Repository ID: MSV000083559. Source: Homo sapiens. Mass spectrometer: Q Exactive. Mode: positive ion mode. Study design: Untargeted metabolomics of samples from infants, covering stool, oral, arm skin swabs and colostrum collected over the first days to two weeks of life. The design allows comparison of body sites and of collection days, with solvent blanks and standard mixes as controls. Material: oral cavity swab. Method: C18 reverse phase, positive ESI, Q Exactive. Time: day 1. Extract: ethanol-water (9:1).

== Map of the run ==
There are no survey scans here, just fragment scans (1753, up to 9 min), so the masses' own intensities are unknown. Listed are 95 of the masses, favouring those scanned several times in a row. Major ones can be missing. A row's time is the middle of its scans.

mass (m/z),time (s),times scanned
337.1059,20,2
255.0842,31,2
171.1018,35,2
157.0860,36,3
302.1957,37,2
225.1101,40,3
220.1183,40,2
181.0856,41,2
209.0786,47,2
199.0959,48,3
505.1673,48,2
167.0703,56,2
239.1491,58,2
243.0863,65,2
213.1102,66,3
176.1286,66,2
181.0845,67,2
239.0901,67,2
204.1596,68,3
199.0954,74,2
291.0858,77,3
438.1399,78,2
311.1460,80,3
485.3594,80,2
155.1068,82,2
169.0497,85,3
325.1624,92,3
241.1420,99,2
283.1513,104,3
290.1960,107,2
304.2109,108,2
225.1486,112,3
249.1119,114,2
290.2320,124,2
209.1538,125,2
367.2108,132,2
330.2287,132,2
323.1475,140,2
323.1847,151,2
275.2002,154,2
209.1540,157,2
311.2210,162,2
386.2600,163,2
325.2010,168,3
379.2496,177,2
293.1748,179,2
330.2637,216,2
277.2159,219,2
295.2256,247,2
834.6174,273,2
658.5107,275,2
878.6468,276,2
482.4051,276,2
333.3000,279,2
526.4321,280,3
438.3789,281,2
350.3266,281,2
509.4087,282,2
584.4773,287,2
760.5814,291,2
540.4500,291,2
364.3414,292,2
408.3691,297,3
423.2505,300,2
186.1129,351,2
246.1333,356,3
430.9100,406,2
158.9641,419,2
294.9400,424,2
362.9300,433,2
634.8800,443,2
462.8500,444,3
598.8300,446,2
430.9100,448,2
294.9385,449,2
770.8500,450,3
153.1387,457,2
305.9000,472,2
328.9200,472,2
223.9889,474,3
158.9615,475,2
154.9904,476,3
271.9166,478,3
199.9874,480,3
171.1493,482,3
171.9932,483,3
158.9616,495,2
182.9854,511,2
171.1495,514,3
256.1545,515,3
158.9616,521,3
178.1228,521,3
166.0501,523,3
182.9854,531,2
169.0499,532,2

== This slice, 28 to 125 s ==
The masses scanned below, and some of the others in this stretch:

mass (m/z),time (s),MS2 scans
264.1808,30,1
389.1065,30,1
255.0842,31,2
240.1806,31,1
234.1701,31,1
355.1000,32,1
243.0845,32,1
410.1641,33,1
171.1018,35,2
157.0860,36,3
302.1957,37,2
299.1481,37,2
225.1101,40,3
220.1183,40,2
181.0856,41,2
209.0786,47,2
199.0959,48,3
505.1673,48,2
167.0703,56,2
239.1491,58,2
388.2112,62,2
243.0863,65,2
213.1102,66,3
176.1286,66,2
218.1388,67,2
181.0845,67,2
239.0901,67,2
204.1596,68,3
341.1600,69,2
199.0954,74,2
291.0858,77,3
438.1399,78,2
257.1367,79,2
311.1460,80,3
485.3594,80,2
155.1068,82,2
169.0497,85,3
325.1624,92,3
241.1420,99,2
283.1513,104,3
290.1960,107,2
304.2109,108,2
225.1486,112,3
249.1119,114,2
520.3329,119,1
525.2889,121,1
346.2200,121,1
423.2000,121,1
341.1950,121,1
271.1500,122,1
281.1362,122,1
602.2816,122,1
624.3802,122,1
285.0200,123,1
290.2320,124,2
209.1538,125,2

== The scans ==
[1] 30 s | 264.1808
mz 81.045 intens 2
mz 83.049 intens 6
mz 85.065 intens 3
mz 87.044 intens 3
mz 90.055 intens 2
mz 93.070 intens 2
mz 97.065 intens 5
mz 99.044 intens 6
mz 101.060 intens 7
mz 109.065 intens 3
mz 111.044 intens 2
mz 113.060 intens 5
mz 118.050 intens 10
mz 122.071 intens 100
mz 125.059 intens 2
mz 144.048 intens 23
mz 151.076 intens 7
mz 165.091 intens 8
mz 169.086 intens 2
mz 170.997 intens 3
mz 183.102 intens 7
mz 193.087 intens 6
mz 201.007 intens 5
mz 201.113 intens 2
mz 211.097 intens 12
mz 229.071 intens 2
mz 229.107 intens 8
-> Best ion formula, uncertain: C12H26NO5+. Another ion of the same compound would help confirm this.

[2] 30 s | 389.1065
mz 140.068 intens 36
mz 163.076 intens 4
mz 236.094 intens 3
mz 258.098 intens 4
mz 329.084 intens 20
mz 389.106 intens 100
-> Best ion formula, uncertain: C14H22NaO11+. Another ion of the same compound would help confirm this.

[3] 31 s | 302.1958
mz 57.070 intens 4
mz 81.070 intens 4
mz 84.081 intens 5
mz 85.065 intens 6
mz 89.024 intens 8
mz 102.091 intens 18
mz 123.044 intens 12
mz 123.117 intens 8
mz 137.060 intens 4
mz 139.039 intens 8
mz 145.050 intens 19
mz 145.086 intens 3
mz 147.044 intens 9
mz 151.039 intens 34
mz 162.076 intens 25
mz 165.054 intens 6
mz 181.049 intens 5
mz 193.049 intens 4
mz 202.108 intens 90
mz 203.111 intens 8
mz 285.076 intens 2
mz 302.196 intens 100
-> Best ion formula, uncertain: C15H28NO5+. Estimated probability 0.56.
Peak formulas, by exact mass:
302.196: precursor
202.108: C9H16NO4+
165.054: C9H9O3+
162.076: C6H12NO4+
151.039: C8H7O3+
147.044: C9H7O2+
145.050: C6H9O4+
139.039: C7H7O3+
137.060: C8H9O2+
123.117: C9H15+
123.044: C7H7O2+
102.091: C5H12NO+
89.024: C3H5O3+
85.065: C5H9O+
84.081: C5H10N+
81.070: C6H9+
57.070: C4H9+
Possible structures for C15H27NO5 [M+H]+ (probability):
CC1(C)CC(O)CC(C)(C)N1CCOC(=O)CCC(=O)O: 0.22
CC1(C)CC(O)CC(C)(C)N1CCOC(=O)CCOC=O: 0.08
none of these: 0.70

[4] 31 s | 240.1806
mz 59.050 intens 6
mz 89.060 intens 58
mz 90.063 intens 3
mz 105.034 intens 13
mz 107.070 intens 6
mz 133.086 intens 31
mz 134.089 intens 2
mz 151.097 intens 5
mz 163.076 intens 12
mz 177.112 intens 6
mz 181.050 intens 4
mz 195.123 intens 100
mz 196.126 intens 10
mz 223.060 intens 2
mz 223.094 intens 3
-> Likely 3,6,9,12-Tetraoxatetradecan-1-ol, CCOCCOCCOCCOCCO (C10H22O5, [M+NH4]+). Estimated probability 0.72. Likely class: Organooxygen compounds.
Peak formulas, by exact mass:
195.123: C8H19O5+ (C2H7N lost)
177.112: C8H17O4+
151.097: C6H15O4+ (C4H11NO lost)
107.070: C4H11O3+
89.060: C4H9O2+
59.050: C3H7O+
Possible structures for C10H22O5 [M+NH4]+ (probability):
3,6,9,12-Tetraoxatetradecan-1-ol, CCOCCOCCOCCOCCO: 0.72
none of these: 0.28

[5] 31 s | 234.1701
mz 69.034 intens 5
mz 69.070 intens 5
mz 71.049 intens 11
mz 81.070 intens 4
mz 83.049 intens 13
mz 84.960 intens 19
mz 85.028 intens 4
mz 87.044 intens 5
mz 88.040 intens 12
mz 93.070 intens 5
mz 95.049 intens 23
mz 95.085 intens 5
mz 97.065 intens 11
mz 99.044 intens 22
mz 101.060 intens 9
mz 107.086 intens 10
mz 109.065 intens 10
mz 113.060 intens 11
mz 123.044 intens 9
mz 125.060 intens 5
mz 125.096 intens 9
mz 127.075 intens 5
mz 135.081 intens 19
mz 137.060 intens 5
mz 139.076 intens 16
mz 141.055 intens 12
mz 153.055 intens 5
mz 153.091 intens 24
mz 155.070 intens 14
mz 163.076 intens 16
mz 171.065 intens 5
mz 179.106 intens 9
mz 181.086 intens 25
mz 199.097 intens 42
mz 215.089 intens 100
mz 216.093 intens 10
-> C11H24NO4+; most likely C11H20O4 as [M+NH4]+. No structure assigned.

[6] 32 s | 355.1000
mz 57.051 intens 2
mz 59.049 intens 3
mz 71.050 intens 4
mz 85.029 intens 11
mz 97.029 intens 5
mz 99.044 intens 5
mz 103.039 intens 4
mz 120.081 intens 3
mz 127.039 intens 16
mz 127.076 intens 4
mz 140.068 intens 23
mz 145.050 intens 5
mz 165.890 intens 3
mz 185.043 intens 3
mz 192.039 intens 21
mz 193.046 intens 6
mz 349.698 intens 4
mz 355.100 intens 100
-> Mass differences fit C6H10O5 to 193.046. Fragments with one fitting formula: 127.076 C7H11O2+, 127.039 C6H7O3+, 120.081 C8H10N+, 103.039 C4H7O3+, 99.044 C5H7O2+, 97.029 C5H5O2+, 85.029 C4H5O2+, 71.050 C4H7O+, 59.049 C3H7O+.

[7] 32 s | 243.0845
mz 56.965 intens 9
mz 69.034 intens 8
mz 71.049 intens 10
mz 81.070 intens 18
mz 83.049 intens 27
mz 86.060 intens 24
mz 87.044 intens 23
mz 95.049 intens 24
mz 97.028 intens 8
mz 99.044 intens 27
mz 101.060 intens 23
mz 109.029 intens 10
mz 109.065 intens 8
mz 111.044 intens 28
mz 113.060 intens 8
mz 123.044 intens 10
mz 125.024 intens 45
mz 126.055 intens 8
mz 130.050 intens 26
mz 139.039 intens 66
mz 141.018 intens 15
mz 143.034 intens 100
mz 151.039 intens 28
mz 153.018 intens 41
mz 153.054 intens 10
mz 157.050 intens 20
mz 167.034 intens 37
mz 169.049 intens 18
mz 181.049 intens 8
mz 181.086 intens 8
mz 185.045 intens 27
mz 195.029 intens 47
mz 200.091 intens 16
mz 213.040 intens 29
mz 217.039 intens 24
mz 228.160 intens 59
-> Best ion formula, uncertain: C9H16NaO6+. Another ion of the same compound would help confirm this. Estimated probability 0.87.
Peak formulas, by exact mass:
169.049: C8H9O4+
157.050: C7H9O4+
153.054: C8H9O3+
151.039: C8H7O3+
143.034: C6H7O4+
141.018: C6H5O4+
139.039: C7H7O3+
125.024: C6H5O3+
123.044: C7H7O2+
113.060: C6H9O2+
111.044: C6H7O2+
109.065: C7H9O+
109.029: C6H5O2+
101.060: C5H9O2+
99.044: C5H7O2+
97.028: C5H5O2+
95.049: C6H7O+
87.044: C4H7O2+
83.049: C5H7O+
81.070: C6H9+
71.049: C4H7O+
69.034: C4H5O+

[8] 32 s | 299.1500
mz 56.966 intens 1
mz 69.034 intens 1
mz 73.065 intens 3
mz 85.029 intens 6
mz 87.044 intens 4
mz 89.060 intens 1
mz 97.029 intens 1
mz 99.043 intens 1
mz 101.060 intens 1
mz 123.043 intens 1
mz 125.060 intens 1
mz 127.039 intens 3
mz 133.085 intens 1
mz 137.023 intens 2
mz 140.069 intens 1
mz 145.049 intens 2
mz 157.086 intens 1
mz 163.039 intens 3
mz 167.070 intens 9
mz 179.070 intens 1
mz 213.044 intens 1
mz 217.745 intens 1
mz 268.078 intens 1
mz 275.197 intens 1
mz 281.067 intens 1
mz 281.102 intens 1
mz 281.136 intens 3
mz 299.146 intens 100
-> Formula candidates: C15H23O6+, score 0.75. Top candidate: [M+H]+ of C15H22O6. Under C15H23O6+: fragments: 179.070 C10H11O3+, 167.070 C9H11O3+, 163.039 C9H7O3+, 157.086 C8H13O3+, 145.049 C6H9O4+, 137.023 C7H5O3+, 133.085 C6H13O3+, 127.039 C6H7O3+, 125.060 C7H9O2+, 101.060 C5H9O2+, 97.029 C5H5O2+, 89.060 C4H9O2+, 87.044 C4H7O2+, 85.029 C4H5O2+, 73.065 C4H9O+, 69.034 C4H5O+.

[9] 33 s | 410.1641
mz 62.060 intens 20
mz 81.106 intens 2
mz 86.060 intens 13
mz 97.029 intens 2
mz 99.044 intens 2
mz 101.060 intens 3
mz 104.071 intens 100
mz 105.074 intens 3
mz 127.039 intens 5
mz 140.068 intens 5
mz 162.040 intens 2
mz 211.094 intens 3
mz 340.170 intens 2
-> Fragments with one fitting formula: 104.071 C4H10NO2+, 86.060 C4H8NO+, 62.060 C2H8NO+. Formula candidates: C20H28NO6S+, score 0.25.

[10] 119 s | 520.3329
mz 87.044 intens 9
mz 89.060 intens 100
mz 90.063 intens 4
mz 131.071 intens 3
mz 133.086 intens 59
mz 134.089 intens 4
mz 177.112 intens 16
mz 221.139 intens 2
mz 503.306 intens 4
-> Neutral formula C22H46O12 ([M+NH4]+); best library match undecaethylene glycol, SMILES OCCOCCOCCOCCOCCOCCOCCOCCOCCOCCOCCO. Class: Organic oxygen compounds > Organooxygen compounds.
Peak formulas, by exact mass:
503.306: C22H47O12+ (NH3 lost)
221.139: C10H21O5+
177.112: C8H17O4+
133.086: C6H13O3+
131.071: C6H11O3+
89.060: C4H9O2+
87.044: C4H7O2+

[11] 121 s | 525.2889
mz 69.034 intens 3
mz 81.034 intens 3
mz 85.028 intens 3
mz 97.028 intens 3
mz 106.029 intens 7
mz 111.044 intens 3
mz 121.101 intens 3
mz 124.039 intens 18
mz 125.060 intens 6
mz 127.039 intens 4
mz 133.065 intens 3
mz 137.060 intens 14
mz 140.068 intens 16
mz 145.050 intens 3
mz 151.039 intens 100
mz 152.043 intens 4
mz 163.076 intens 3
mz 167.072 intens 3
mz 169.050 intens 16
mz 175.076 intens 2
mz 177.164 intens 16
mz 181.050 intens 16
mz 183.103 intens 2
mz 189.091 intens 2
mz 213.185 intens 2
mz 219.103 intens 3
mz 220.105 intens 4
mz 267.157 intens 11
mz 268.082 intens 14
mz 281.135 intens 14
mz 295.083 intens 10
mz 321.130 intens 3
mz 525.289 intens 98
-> Comes out with scan 10, and the two masses fit one molecule, C22H46O12, as [M+NH4]+ there and [M+Na]+ here. Going by this scan only: C24H45O12+; most likely C24H44O12 as [M+H]+. No structure assigned. This scan alone may not settle the call. Estimated probability 0.74.
Peak formulas, by exact mass:
525.289: precursor
181.050: C9H9O4+
177.164: C13H21+
169.050: C8H9O4+
151.039: C8H7O3+
137.060: C8H9O2+
125.060: C7H9O2+

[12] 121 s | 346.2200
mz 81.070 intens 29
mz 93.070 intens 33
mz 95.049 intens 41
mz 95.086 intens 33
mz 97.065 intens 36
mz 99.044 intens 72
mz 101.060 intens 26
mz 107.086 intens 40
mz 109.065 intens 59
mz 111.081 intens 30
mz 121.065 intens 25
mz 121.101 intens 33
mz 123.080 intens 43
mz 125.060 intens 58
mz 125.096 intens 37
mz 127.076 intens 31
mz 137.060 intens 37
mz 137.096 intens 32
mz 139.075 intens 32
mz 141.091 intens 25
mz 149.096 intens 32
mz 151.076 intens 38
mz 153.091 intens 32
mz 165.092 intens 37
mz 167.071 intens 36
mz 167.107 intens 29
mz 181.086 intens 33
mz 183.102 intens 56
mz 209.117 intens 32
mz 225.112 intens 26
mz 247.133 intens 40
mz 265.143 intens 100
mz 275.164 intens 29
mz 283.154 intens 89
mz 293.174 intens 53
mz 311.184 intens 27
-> C17H32NO6+; most likely C17H28O6 as [M+NH4]+. No structure assigned. Estimated probability 0.75.
Peak formulas, by exact mass:
311.184: C17H27O5+ (H2O + NH3 lost)
293.174: C17H25O4+ (2 H2O + NH3 lost)
283.154: C15H23O5+
275.164: C17H23O3+
265.143: C15H21O4+
247.133: C15H19O3+
183.102: C10H15O3+
181.086: C10H13O3+
167.107: C10H15O2+
167.071: C9H11O3+
165.092: C10H13O2+
153.091: C9H13O2+
151.076: C9H11O2+
149.096: C10H13O+
141.091: C8H13O2+
139.075: C8H11O2+
137.096: C9H13O+
137.060: C8H9O2+
127.076: C7H11O2+
125.096: C8H13O+
125.060: C7H9O2+
121.101: C9H13+
121.065: C8H9O+
111.081: C7H11O+
109.065: C7H9O+
107.086: C8H11+
101.060: C5H9O2+
99.044: C5H7O2+
97.065: C6H9O+
95.086: C7H11+
95.049: C6H7O+
93.070: C7H9+
81.070: C6H9+

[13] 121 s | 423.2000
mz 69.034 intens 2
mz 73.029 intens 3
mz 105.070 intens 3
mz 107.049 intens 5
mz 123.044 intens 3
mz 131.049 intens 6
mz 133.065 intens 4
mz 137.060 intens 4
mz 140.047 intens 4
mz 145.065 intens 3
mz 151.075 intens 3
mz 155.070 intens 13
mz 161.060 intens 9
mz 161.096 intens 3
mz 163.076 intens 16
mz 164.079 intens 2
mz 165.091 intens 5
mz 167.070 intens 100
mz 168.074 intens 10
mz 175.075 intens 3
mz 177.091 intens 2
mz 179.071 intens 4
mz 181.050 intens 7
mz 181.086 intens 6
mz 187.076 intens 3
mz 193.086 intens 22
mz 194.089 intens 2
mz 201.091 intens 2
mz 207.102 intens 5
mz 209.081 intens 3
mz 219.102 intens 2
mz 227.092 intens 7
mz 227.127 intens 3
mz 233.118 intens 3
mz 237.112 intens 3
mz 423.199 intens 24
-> [M+H]+ of C22H30O8; best candidate, uncertain: 5,5'-Dimethoxysecoisolariciresinol, COc1cc(CC(CO)C(CO)Cc2cc(OC)c(O)c(OC)c2)cc(OC)c1O. Estimated probability 0.53. Likely class: Dibenzylbutane lignans.
Peak formulas, by exact mass:
423.199: precursor
227.092: C11H15O5+
207.102: C12H15O3+
193.086: C11H13O3+
181.086: C10H13O3+
181.050: C9H9O4+
167.070: C9H11O3+
165.091: C10H13O2+
163.076: C10H11O2+
161.060: C10H9O2+
155.070: C8H11O3+
131.049: C9H7O+
107.049: C7H7O+
Possible structures for C22H30O8 [M+H]+ (probability):
5,5'-Dimethoxysecoisolariciresinol, COc1cc(CC(CO)C(CO)Cc2cc(OC)c(O)c(OC)c2)cc(OC)c1O: 0.53
COc1cc(CC(O)C(O)CC(O)CCc2cc(OC)c(O)c(OC)c2)ccc1O: 0.04
none of these: 0.43

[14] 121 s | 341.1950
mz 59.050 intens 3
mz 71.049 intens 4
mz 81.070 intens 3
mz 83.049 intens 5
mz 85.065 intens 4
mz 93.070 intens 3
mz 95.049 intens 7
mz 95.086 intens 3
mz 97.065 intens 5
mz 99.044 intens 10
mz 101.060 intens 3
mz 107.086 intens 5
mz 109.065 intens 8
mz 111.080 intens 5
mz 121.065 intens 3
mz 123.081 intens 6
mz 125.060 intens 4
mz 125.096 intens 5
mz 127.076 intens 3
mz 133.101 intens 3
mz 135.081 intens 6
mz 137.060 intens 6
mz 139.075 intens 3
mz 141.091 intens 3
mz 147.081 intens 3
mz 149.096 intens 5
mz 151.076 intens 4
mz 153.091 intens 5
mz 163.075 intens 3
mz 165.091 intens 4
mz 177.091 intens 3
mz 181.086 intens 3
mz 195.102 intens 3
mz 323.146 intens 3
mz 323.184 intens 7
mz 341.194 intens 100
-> Mass differences fit H2O to 323.184. Formula candidates: C18H29O6+, score 0.86. Under C18H29O6+: assigned product ions: 195.102 C11H15O3+, 181.086 C10H13O3+, 177.091 C11H13O2+, 165.091 C10H13O2+, 163.075 C10H11O2+, 153.091 C9H13O2+, 151.076 C9H11O2+, 149.096 C10H13O+, 147.081 C10H11O+, 141.091 C8H13O2+, 139.075 C8H11O2+, 137.060 C8H9O2+, 135.081 C9H11O+, 133.101 C10H13+, 127.076 C7H11O2+, 125.096 C8H13O+, 125.060 C7H9O2+, 121.065 C8H9O+, 111.080 C7H11O+, 109.065 C7H9O+, 107.086 C8H11+, 101.060 C5H9O2+, 99.044 C5H7O2+, 97.065 C6H9O+, 95.086 C7H11+, 95.049 C6H7O+, 93.070 C7H9+, 85.065 C5H9O+, 83.049 C5H7O+, 81.070 C6H9+, 71.049 C4H7O+, 59.050 C3H7O+.

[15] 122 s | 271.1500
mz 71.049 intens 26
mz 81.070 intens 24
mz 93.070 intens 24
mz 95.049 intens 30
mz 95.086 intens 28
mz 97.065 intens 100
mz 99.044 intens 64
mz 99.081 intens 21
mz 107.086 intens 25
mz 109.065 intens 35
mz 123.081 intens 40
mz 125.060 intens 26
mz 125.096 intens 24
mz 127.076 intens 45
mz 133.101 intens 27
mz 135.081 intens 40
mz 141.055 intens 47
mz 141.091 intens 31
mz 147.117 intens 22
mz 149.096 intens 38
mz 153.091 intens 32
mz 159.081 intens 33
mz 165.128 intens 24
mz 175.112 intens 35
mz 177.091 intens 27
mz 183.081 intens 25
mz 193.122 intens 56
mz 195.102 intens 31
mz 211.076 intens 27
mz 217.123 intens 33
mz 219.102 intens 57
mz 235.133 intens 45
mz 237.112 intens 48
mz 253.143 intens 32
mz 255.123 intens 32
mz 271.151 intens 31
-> Best ion formula, uncertain: C12H24NaO5+. May be an in-source fragment. Estimated probability 0.58.
Peak formulas, by exact mass:
271.151: precursor
193.122: C12H17O2+
175.112: C12H15O+
165.128: C11H17O+
153.091: C9H13O2+
149.096: C10H13O+
147.117: C11H15+
141.091: C8H13O2+
141.055: C7H9O3+
135.081: C9H11O+
133.101: C10H13+
127.076: C7H11O2+
125.096: C8H13O+
125.060: C7H9O2+
109.065: C7H9O+
107.086: C8H11+
99.081: C6H11O+
99.044: C5H7O2+
97.065: C6H9O+
95.086: C7H11+
95.049: C6H7O+
93.070: C7H9+
81.070: C6H9+
71.049: C4H7O+

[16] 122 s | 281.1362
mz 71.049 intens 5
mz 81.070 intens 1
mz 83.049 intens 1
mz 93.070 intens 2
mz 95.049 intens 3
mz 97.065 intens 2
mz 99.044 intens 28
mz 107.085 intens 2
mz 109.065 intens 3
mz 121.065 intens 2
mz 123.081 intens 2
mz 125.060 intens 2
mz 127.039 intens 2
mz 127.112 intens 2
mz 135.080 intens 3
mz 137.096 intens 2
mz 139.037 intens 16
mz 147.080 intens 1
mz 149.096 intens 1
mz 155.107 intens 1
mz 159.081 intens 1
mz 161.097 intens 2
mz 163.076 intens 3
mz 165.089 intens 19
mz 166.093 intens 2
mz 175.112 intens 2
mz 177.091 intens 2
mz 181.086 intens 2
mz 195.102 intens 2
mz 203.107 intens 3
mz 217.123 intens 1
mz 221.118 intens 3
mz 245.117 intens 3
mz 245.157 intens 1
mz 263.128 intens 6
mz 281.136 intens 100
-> C13H22NaO5+; most likely C13H22O5 as [M+Na]+. No structure assigned. Estimated probability 0.81.
Peak formulas, by exact mass:
281.136: precursor
221.118: C13H17O3+
203.107: C13H15O2+
195.102: C11H15O3+
181.086: C10H13O3+
177.091: C11H13O2+
175.112: C12H15O+
165.089: C8H14NaO2+
163.076: C10H11O2+
161.097: C11H13O+
159.081: C11H11O+
155.107: C9H15O2+
149.096: C10H13O+
147.080: C10H11O+
139.037: C5H8NaO3+
137.096: C9H13O+
135.080: C9H11O+
127.112: C8H15O+
127.039: C6H7O3+
125.060: C7H9O2+
121.065: C8H9O+
109.065: C7H9O+
107.085: C8H11+
99.044: C5H7O2+
97.065: C6H9O+
95.049: C6H7O+
93.070: C7H9+
83.049: C5H7O+
81.070: C6H9+
71.049: C4H7O+

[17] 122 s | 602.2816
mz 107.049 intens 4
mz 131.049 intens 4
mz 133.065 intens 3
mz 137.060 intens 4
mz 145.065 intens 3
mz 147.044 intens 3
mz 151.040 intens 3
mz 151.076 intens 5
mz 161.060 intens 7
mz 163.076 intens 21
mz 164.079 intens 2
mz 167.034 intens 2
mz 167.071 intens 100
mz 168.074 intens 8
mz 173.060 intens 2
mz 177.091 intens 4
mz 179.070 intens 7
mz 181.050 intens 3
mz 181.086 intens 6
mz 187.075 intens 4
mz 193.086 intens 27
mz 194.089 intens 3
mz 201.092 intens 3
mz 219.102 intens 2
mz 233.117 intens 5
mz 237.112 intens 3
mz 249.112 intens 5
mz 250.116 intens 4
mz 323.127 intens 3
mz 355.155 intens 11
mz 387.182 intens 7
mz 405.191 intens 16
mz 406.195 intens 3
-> Tentatively COc1cc(CC(CO)C(COC2OC(CO)C(O)C(O)C2O)Cc2cc(OC)c(O)c(OC)c2)cc(OC)c1O or a related isomer (C28H40O13, [M+NH4]+). Estimated probability 0.51. Likely class: Lignan glycosides.
Peak formulas, by exact mass:
405.191: C22H29O7+
249.112: C14H17O4+
233.117: C14H17O3+
193.086: C11H13O3+
181.086: C10H13O3+
179.070: C10H11O3+
177.091: C11H13O2+
167.071: C9H11O3+
163.076: C10H11O2+
161.060: C10H9O2+
151.076: C9H11O2+
137.060: C8H9O2+
131.049: C9H7O+
107.049: C7H7O+
Possible structures for C28H40O13 [M+NH4]+ (probability):
COc1cc(CC(CO)C(COC2OC(CO)C(O)C(O)C2O)Cc2cc(OC)c(O)c(OC)c2)cc(OC)c1O: 0.23
COCC(Cc1cc(OC)c(O)c(OC)c1)C(COC1OC(CO)C(O)C(O)C1O)Cc1cc(O)c(O)c(OC)c1: 0.04
COc1cc(CC(CO)C(CO)Cc2cc(OC)c(OC3OC(CO)C(O)C(O)C3O)c(OC)c2)cc(OC)c1O: 0.03
none of these: 0.70

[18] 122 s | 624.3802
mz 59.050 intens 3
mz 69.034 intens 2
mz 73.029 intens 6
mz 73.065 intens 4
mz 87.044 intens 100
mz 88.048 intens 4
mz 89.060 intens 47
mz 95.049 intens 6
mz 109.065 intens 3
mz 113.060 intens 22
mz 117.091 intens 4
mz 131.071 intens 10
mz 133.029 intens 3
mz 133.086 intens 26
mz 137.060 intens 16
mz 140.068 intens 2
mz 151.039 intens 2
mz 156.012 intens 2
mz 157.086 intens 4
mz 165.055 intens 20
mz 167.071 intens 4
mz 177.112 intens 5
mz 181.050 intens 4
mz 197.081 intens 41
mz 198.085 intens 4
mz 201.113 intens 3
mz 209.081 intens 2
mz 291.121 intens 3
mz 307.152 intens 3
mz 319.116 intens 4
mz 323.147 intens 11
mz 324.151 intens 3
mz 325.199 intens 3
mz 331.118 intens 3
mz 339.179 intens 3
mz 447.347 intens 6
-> Fragments with one fitting formula: 131.071 C6H11O3+, 89.060 C4H9O2+, 87.044 C4H7O2+, 73.029 C3H5O2+.

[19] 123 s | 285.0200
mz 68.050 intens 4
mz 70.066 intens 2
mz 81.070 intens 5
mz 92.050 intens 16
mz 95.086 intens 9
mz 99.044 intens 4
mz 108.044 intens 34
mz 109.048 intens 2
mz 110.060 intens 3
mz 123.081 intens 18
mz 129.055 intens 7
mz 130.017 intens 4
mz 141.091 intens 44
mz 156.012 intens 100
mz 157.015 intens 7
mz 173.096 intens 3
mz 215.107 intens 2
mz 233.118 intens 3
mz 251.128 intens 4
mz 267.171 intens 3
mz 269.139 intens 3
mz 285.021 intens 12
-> [M+H]+ of C10H9ClN4O2S; best candidate, uncertain: Sulfachloropyridazine, Nc1ccc(S(=O)(=O)Nc2ccc(Cl)nn2)cc1. Estimated probability 0.50. Likely class: Benzene and substituted derivatives.
Peak formulas, by exact mass:
285.021: precursor
156.012: C6H6NO2S+
108.044: C6H6NO+
92.050: C6H6N+
81.070: C6H9+
Possible structures for C10H9ClN4O2S [M+H]+ (probability):
Sulfachloropyridazine, Nc1ccc(S(=O)(=O)Nc2ccc(Cl)nn2)cc1: 0.50
Sulfaclozine, Nc1ccc(S(=O)(=O)Nc2cncc(Cl)n2)cc1: 0.13
none of these: 0.37

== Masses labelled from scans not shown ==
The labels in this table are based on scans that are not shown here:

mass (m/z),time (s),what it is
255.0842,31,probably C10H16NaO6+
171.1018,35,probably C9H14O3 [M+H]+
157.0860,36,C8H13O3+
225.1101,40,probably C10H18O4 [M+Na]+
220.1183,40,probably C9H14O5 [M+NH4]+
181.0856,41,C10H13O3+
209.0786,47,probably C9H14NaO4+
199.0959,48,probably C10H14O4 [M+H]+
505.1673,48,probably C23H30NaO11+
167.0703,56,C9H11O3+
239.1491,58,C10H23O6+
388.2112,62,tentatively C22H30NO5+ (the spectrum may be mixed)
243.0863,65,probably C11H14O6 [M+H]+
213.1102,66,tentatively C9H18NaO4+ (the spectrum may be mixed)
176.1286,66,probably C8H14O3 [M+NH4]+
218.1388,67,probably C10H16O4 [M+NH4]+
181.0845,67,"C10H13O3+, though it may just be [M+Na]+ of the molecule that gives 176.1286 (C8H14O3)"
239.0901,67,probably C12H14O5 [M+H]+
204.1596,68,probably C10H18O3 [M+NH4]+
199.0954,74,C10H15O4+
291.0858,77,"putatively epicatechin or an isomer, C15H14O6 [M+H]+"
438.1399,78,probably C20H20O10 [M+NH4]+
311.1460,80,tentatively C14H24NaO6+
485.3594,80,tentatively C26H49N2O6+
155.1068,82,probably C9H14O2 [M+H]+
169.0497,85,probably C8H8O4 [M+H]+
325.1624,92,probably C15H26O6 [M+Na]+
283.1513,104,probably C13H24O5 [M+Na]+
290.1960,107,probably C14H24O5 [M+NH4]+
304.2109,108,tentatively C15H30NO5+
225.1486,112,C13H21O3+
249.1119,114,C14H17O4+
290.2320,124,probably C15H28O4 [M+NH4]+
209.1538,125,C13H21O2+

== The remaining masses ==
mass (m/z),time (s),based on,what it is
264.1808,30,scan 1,tentatively C12H26NO5+
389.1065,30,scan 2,tentatively C14H22NaO11+
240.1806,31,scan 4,"likely 3,6,9,12-Tetraoxatetradecan-1-ol, C10H22O5 [M+NH4]+, usually a lab contaminant"
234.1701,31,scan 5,probably C11H20O4 [M+NH4]+
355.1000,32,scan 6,unknown
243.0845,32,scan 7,tentatively C9H16NaO6+
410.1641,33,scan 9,unknown
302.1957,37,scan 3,tentatively C15H28NO5+
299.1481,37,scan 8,unknown
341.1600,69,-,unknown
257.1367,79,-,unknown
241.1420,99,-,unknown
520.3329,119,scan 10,"putatively undecaethylene glycol, C22H46O12 [M+NH4]+, usually a lab contaminant"
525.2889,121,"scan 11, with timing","probably C24H44O12 [M+H]+, though it may just be [M+Na]+ of the molecule that gives 520.3329 (putatively undecaethylene glycol), usually a lab contaminant"
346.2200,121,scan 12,probably C17H28O6 [M+NH4]+
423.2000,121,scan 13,"tentatively 5,5'-Dimethoxysecoisolariciresinol, C22H30O8 [M+H]+"
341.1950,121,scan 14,unknown
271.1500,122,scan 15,tentatively C12H24NaO5+
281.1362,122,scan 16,probably C13H22O5 [M+Na]+
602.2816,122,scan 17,"tentatively COc1cc(CC(CO)C(COC2OC(CO)C(O)C(O)C2O)Cc2cc(OC)c(O)c(OC)c2)cc(OC)c1O or an isomer, C28H40O13 [M+NH4]+"
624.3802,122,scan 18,unknown
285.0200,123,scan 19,"tentatively Sulfachloropyridazine, C10H9ClN4O2S [M+H]+, often an added standard"